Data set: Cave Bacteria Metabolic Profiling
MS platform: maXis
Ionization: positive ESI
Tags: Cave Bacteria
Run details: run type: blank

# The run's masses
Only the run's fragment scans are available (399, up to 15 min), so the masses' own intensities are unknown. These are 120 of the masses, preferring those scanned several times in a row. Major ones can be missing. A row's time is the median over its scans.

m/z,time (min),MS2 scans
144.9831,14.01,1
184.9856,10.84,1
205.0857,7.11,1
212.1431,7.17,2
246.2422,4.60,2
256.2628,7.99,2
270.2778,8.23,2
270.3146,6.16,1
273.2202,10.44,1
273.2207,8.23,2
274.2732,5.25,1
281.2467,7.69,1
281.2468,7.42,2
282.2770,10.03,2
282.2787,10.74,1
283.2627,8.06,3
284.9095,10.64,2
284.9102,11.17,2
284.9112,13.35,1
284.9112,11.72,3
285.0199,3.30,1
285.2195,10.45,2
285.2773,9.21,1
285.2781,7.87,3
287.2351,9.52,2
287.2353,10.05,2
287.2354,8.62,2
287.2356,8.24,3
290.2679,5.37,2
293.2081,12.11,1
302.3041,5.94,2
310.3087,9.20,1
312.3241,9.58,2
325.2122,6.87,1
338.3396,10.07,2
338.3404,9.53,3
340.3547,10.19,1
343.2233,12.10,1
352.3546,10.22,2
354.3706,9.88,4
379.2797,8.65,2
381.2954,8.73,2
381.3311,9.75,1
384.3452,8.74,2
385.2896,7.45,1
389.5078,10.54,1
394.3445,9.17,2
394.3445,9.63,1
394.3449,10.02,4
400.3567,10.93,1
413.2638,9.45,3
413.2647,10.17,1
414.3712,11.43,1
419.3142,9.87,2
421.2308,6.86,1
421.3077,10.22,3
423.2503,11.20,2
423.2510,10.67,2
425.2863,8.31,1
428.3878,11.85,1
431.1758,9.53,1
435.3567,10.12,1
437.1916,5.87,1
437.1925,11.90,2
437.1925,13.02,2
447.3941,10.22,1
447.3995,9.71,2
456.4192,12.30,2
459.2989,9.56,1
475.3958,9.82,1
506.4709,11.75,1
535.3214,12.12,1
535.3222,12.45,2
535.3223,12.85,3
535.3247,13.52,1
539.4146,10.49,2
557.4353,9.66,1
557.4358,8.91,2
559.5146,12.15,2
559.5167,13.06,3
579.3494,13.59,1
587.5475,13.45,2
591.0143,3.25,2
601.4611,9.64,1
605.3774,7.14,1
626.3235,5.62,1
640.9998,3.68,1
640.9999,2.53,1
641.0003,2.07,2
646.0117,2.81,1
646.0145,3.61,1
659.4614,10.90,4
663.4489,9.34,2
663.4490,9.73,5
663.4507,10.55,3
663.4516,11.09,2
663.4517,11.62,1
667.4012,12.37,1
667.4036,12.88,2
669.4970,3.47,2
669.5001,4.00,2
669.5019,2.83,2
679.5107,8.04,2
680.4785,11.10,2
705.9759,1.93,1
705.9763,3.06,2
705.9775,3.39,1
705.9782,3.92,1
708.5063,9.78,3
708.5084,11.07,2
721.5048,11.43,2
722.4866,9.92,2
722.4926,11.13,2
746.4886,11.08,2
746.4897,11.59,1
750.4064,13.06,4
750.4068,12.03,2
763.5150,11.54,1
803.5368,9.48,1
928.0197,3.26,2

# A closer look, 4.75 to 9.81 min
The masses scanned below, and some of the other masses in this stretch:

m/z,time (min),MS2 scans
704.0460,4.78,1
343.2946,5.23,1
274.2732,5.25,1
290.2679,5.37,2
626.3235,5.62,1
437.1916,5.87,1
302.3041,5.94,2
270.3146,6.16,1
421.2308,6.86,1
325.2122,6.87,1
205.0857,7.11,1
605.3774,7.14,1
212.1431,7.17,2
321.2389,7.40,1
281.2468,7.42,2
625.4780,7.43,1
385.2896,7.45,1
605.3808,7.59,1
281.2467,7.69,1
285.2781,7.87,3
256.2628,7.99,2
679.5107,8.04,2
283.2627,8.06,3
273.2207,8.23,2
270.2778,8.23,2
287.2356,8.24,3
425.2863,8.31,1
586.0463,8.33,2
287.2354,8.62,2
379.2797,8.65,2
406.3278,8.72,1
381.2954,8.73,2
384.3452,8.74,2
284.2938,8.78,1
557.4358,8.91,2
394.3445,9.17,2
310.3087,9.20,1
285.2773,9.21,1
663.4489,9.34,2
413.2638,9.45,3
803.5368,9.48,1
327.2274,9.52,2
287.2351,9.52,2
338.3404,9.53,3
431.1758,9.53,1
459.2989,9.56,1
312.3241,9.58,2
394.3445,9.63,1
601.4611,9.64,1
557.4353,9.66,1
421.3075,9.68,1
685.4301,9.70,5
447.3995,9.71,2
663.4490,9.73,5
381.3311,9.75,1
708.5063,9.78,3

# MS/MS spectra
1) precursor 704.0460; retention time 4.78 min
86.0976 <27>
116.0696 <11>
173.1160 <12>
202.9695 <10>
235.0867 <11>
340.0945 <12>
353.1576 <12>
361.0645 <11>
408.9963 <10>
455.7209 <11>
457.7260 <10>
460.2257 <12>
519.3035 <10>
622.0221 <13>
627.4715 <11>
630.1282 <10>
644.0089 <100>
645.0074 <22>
Fragments with one fitting formula: 116.0696 C5H10NO2+, 86.0976 C5H12N+. Commonly read as 86.0976 (leucine or isoleucine immonium), though other structures fit.

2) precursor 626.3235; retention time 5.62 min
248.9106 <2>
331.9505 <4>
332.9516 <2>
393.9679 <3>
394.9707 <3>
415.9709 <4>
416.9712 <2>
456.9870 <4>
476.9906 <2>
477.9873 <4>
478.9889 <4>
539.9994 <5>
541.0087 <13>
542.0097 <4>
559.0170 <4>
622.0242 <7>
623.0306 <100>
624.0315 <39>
Tentative composition C31H44N7O7+. Some main peaks are unassigned, so the spectrum may be mixed.

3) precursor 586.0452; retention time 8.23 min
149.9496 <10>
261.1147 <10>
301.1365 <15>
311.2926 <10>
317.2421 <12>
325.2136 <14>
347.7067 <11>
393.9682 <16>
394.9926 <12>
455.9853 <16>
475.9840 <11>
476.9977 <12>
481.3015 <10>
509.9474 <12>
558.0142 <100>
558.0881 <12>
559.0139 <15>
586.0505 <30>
Mass differences fit C2H4 to 558.0142.

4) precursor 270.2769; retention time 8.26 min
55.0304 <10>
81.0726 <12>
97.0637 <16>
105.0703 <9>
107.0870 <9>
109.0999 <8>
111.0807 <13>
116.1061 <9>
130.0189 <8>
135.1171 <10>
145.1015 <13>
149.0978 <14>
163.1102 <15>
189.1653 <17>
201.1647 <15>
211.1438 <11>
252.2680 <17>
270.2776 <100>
Tentative composition C17H36NO+. This scan alone may not settle the call.

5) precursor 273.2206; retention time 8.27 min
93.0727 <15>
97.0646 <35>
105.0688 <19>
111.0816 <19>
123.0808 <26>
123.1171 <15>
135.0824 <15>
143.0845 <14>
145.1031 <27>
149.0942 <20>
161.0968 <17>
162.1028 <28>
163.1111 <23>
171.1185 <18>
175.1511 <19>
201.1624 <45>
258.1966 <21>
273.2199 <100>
Tentative composition C19H29O+.
Fragment ions: 97.0646: C6H9O+; 105.0688: C8H9+; 111.0816: C7H11O+; 123.0808: C8H11O+; 123.1171: C9H15+; 135.0824: C9H11O+; 143.0845: C11H11+; 145.1031: C11H13+; 161.0968: C11H13O+; 163.1111: C11H15O+; 171.1185: C13H15+; 201.1624: C15H21+ loss of C4H8O; 273.2199: C19H29O+ precursor

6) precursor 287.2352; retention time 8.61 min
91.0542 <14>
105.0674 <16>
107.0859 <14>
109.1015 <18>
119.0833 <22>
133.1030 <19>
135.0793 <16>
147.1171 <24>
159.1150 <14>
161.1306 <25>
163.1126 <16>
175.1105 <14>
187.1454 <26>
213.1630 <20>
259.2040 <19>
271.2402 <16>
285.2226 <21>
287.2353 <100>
Ion formula C20H31O+; adduct and structure open. This scan alone may not settle the call.
Fragment ions: 91.0542: C7H7+; 107.0859: C8H11+; 109.1015: C8H13+; 133.1030: C10H13+; 135.0793: C9H11O+; 147.1171: C11H15+; 163.1126: C11H15O+; 175.1105: C12H15O+; 213.1630: C16H21+ loss of C4H10O; 259.2040: C18H27O+ loss of C2H4; 287.2353: C20H31O+ precursor

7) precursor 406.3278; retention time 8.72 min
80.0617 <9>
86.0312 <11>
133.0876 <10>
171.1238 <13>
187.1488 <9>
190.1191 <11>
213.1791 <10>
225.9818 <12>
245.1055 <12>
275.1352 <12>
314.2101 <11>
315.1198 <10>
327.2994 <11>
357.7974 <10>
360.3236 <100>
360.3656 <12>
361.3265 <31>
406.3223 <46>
Tentative composition C25H44NO3+. This scan alone may not settle the call.

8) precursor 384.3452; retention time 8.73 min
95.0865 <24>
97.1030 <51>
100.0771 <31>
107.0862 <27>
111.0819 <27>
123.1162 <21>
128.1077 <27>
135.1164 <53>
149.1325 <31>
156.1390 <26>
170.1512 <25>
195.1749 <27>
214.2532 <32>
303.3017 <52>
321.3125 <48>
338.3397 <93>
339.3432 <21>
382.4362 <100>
Ion C23H46NO3+, likely [M+H]+ of C23H45NO3; structure open.
Fragment ions: 95.0865: C7H11+; 97.1030: C7H13+; 100.0771: C5H10NO+; 107.0862: C8H11+; 111.0819: C7H11O+; 123.1162: C9H15+; 128.1077: C7H14NO+; 135.1164: C10H15+; 149.1325: C11H17+; 156.1390: C9H18NO+; 195.1749: C13H23O+; 214.2532: C14H32N+; 303.3017: C22H39+; 321.3125: C22H41O+ loss of CH5NO2; 338.3397: C22H44NO+ loss of CH2O2
Possible structures for C23H45NO3 [M+H]+ (probability): 0.26 23-amino-23-oxotricosanoic acid, NC(=O)CCCCCCCCCCCCCCCCCCCCCC(=O)O; 0.74 other

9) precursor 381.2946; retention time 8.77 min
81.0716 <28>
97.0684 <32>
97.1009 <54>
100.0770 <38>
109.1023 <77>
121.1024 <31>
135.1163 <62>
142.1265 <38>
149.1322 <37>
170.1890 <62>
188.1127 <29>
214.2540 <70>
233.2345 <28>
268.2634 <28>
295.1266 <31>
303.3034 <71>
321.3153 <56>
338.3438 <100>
Fragments with one fitting formula: 170.1890 C11H24N+, 121.1024 C9H13+, 109.1023 C8H13+, 97.1009 C7H13+, 81.0716 C6H9+.

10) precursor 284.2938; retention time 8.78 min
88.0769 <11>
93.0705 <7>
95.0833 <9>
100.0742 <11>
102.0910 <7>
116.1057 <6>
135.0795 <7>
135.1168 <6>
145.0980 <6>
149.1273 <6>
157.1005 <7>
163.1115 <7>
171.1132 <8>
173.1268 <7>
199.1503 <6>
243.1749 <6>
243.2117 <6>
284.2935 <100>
Tentative composition C18H38NO+.

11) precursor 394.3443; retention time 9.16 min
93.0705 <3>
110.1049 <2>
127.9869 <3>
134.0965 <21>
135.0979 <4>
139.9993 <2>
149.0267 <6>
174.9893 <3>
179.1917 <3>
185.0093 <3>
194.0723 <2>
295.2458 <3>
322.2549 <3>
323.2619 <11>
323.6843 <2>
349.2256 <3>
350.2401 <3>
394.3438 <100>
Likely DODPA, CC(C)(C)CC(C)(C)c1ccc(Nc2ccc(C(C)(C)CC(C)(C)C)cc2)cc1 (C28H43N, [M+H]+).

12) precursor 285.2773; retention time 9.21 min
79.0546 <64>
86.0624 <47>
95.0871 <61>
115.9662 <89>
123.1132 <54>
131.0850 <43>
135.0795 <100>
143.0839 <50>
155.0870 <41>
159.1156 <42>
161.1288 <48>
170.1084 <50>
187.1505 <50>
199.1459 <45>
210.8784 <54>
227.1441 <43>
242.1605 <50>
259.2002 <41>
Tentative composition C18H37O2+. This scan alone may not settle the call. Some main peaks are unassigned, so the spectrum may be mixed.

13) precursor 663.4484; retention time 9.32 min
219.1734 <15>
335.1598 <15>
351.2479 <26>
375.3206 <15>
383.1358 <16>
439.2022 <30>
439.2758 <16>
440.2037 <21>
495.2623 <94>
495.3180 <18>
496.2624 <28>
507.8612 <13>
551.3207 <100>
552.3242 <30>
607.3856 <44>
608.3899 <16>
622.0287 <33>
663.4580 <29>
Ion C42H64O4P+, likely [M+H]+ of C42H63O4P; structure open. Some main peaks are unassigned, so the spectrum may be mixed.

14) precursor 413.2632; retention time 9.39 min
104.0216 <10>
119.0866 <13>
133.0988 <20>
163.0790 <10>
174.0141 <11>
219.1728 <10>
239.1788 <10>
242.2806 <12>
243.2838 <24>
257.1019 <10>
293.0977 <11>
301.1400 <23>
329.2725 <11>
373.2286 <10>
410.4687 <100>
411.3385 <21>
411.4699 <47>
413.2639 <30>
Ion formula C24H38NaO4+; adduct and structure open. This scan alone may not settle the call. Some main peaks are unassigned, so the spectrum may be mixed.

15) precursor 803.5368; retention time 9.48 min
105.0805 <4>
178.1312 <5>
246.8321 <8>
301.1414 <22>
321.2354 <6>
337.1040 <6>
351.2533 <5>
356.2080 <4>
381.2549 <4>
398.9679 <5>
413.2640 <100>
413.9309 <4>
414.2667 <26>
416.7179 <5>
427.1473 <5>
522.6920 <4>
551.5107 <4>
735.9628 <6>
Tentative composition C48H76NaO8+. This scan alone may not settle the call.
Fragment ions: 551.5107: C37H68NaO+

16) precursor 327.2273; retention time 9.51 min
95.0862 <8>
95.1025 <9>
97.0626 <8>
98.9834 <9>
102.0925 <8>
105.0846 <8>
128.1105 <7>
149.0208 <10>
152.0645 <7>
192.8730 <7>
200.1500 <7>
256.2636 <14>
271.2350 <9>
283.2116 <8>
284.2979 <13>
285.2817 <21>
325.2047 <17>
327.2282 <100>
Tentative composition C20H32NaO2+. This ion alone may not settle the call.

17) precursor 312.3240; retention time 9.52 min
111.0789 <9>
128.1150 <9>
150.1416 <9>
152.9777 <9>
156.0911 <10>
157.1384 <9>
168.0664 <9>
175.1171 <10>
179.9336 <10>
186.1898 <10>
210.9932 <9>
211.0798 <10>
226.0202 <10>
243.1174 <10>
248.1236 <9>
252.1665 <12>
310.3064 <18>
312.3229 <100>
Tentative composition C20H42NO+. This scan alone may not settle the call.

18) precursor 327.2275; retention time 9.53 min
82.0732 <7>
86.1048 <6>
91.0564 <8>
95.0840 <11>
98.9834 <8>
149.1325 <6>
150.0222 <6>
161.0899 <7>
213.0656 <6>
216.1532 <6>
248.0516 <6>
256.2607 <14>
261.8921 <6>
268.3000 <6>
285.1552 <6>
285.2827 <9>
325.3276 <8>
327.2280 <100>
Tentative composition C20H32NaO2+. This ion alone may not settle the call.

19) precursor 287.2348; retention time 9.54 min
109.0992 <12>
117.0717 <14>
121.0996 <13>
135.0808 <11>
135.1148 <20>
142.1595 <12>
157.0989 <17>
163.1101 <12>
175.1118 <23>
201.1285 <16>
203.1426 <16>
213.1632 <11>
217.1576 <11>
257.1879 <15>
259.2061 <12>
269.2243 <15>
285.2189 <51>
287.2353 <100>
Tentative composition C20H31O+.

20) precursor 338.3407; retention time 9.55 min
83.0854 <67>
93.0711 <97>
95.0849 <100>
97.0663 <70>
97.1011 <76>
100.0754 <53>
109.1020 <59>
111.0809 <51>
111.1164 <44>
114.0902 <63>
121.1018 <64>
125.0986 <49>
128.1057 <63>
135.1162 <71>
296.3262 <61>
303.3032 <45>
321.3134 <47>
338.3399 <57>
Ion C22H44NO+, likely [M+H]+ of C22H43NO; structure open. Likely class: Fatty Acyls.
Fragment ions: 83.0854: C6H11+; 93.0711: C7H9+; 95.0849: C7H11+; 97.0663: C6H9O+; 97.1011: C7H13+; 100.0754: C5H10NO+; 109.1020: C8H13+; 111.0809: C7H11O+; 111.1164: C8H15+; 114.0902: C6H12NO+; 121.1018: C9H13+; 128.1057: C7H14NO+; 135.1162: C10H15+; 303.3032: C22H39+ loss of H2O + NH3; 321.3134: C22H41O+ loss of NH3; 338.3399: C22H44NO+ precursor

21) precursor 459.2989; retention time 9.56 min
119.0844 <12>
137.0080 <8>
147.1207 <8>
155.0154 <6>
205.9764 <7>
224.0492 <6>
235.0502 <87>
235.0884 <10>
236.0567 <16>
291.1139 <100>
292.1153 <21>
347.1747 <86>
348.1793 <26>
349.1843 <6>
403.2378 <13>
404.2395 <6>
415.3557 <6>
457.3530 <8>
Ion C28H44O3P+, likely [M+H]+ of C28H43O3P; structure open.
Fragment ions: 119.0844: C9H11+; 235.0502: C12H12O3P+; 291.1139: C16H20O3P+; 347.1747: C20H28O3P+; 403.2378: C24H36O3P+ loss of C4H8
Possible structures for C28H43O3P [M+H]+ (probability): 0.49 bis(2,4-ditert-butylphenyl) hydrogen phosphite, CC(C)(C)c1ccc(OP(O)Oc2ccc(C(C)(C)C)cc2C(C)(C)C)c(C(C)(C)C)c1; 0.03 bis(3,5-ditert-butylphenyl) hydrogen phosphite, CC(C)(C)c1cc(OP(O)Oc2cc(C(C)(C)C)cc(C(C)(C)C)c2)cc(C(C)(C)C)c1; 0.03 bis(3,4-ditert-butylphenyl) hydrogen phosphite, CC(C)(C)c1ccc(OP(O)Oc2ccc(C(C)(C)C)c(C(C)(C)C)c2)cc1C(C)(C)C; 0.45 other

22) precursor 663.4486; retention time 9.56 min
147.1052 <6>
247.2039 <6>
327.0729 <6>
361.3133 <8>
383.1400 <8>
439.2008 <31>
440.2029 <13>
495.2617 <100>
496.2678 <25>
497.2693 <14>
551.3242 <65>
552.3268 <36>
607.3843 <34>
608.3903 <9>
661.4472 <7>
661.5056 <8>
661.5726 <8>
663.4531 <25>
Likely Tris(2,4-di-tert-butylphenyl)phosphate, CC(C)(C)c1ccc(OP(=O)(Oc2ccc(C(C)(C)C)cc2C(C)(C)C)Oc2ccc(C(C)(C)C)cc2C(C)(C)C)c(C(C)(C)C)c1 (C42H63O4P, [M+H]+).
Fragment ions: 247.2039: C17H27O+; 383.1400: C22H24O4P+; 439.2008: C26H32O4P+; 495.2617: C30H40O4P+; 551.3242: C34H48O4P+; 607.3843: C38H56O4P+ loss of C4H8; 663.4531: C42H64O4P+ precursor
Possible structures for C42H63O4P [M+H]+ (probability): 0.80 Tris(2,4-di-tert-butylphenyl)phosphate, CC(C)(C)c1ccc(OP(=O)(Oc2ccc(C(C)(C)C)cc2C(C)(C)C)Oc2ccc(C(C)(C)C)cc2C(C)(C)C)c(C(C)(C)C)c1; 0.20 other

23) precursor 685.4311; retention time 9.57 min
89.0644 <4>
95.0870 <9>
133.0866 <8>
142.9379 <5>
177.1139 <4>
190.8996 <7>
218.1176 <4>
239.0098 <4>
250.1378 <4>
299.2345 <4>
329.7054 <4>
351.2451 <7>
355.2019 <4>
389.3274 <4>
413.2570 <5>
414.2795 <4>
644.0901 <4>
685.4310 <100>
Ion formula C42H63NaO4P+; adduct and structure open. This ion alone may not settle the call.

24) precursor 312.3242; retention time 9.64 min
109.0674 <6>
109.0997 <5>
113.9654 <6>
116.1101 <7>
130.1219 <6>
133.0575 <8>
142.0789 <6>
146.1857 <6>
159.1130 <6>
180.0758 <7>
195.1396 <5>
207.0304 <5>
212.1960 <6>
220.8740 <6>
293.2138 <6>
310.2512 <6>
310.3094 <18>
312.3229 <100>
Tentative composition C20H42NO+. This scan alone may not settle the call.

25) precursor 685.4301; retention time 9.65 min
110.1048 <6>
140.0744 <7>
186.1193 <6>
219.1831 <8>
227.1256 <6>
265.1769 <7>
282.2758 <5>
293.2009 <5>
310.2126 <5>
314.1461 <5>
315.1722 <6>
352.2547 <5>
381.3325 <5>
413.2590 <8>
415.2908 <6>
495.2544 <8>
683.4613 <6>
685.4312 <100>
Tentative composition C42H63NaO4P+. This ion alone may not settle the call.

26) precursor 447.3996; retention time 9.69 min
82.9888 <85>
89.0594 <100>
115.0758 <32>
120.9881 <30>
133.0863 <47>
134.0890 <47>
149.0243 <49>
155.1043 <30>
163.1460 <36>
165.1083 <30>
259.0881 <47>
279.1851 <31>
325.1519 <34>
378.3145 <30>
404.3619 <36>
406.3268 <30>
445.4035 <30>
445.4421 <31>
Fragments with one fitting formula: 89.0594 C4H9O2+. Commonly read as 89.0594 (polyethylene glycol unit), though other structures fit.

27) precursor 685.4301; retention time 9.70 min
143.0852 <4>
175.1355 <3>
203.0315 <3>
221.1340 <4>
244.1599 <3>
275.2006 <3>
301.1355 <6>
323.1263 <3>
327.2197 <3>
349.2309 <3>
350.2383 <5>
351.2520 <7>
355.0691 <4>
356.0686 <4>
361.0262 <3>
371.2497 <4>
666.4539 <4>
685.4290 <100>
Tentative composition C42H63NaO4P+. This ion alone may not settle the call.

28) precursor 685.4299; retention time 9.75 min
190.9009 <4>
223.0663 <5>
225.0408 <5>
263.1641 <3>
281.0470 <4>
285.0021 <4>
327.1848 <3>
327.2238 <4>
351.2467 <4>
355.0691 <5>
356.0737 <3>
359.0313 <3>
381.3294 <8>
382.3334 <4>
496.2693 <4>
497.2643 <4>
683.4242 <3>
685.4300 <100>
Tentative composition C42H63NaO4P+. This ion alone may not settle the call.

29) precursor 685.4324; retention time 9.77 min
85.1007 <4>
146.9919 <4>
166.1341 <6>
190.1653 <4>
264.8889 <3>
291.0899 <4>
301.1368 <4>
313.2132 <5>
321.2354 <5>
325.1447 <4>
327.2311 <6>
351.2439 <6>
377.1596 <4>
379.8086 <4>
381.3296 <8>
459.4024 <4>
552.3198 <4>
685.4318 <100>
Likely Tris(2,4-di-tert-butylphenyl)phosphate, CC(C)(C)c1ccc(OP(=O)(Oc2ccc(C(C)(C)C)cc2C(C)(C)C)Oc2ccc(C(C)(C)C)cc2C(C)(C)C)c(C(C)(C)C)c1 (C42H63O4P, [M+Na]+). Likely class: Organic phosphoric acids and derivatives. This ion alone may not settle the call.
Fragment ions: 85.1007: C6H13+; 459.4024: C34H51+; 685.4318: C42H63NaO4P+ precursor

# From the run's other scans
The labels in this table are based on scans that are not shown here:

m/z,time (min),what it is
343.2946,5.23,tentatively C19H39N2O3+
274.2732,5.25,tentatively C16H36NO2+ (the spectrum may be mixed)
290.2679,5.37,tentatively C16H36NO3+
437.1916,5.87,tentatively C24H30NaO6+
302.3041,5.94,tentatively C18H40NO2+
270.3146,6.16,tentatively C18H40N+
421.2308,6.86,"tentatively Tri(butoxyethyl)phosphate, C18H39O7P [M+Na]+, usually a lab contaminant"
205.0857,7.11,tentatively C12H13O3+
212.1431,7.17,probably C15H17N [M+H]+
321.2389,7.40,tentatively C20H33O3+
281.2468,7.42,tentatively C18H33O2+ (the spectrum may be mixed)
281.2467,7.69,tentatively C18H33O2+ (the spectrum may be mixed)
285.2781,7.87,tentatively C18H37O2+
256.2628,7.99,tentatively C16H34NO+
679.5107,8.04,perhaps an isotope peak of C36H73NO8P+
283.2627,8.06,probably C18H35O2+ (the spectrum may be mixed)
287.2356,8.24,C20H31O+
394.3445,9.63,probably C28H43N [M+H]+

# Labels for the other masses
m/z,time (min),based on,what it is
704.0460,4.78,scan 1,unlabelled
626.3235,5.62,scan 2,tentatively C31H44N7O7+ (the spectrum may be mixed)
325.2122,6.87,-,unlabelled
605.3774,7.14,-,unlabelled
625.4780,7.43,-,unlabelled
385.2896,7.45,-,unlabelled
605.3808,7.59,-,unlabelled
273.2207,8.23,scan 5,tentatively C19H29O+
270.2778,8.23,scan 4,tentatively C17H36NO+
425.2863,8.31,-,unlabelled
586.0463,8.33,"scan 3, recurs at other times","unlabelled (perhaps background, or a peak's tail)"
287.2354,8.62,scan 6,probably C20H31O+
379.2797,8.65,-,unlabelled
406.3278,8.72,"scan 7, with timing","tentatively C25H44NO3+, though it may just be [M+Na]+ of the molecule that gives 384.3452 (C23H45NO3)"
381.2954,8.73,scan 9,unlabelled
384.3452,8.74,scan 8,probably C23H45NO3 [M+H]+
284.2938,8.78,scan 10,tentatively C18H38NO+
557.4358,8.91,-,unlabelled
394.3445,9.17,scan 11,"likely DODPA, C28H43N [M+H]+, usually a lab contaminant"
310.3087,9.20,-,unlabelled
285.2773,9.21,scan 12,tentatively C18H37O2+ (the spectrum may be mixed)
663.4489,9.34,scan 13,probably C42H63O4P [M+H]+ (the spectrum may be mixed)
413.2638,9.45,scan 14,probably C24H38NaO4+ (the spectrum may be mixed)
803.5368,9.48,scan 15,tentatively C48H76NaO8+
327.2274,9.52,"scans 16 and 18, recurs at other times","tentatively C20H32NaO2+ (perhaps background, or a peak's tail)"
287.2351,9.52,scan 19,tentatively C20H31O+
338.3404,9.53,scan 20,probably C22H43NO [M+H]+
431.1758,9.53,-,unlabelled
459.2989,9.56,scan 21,probably C28H43O3P [M+H]+
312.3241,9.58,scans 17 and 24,tentatively C20H42NO+
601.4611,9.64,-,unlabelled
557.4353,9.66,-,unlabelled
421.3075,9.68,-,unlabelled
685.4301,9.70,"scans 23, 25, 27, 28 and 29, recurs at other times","likely Tris(2,4-di-tert-butylphenyl)phosphate, C42H63O4P [M+Na]+, usually a lab contaminant (perhaps background, or a peak's tail)"
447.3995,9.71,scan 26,unlabelled
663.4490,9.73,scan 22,"likely Tris(2,4-di-tert-butylphenyl)phosphate, C42H63O4P [M+H]+, usually a lab contaminant"
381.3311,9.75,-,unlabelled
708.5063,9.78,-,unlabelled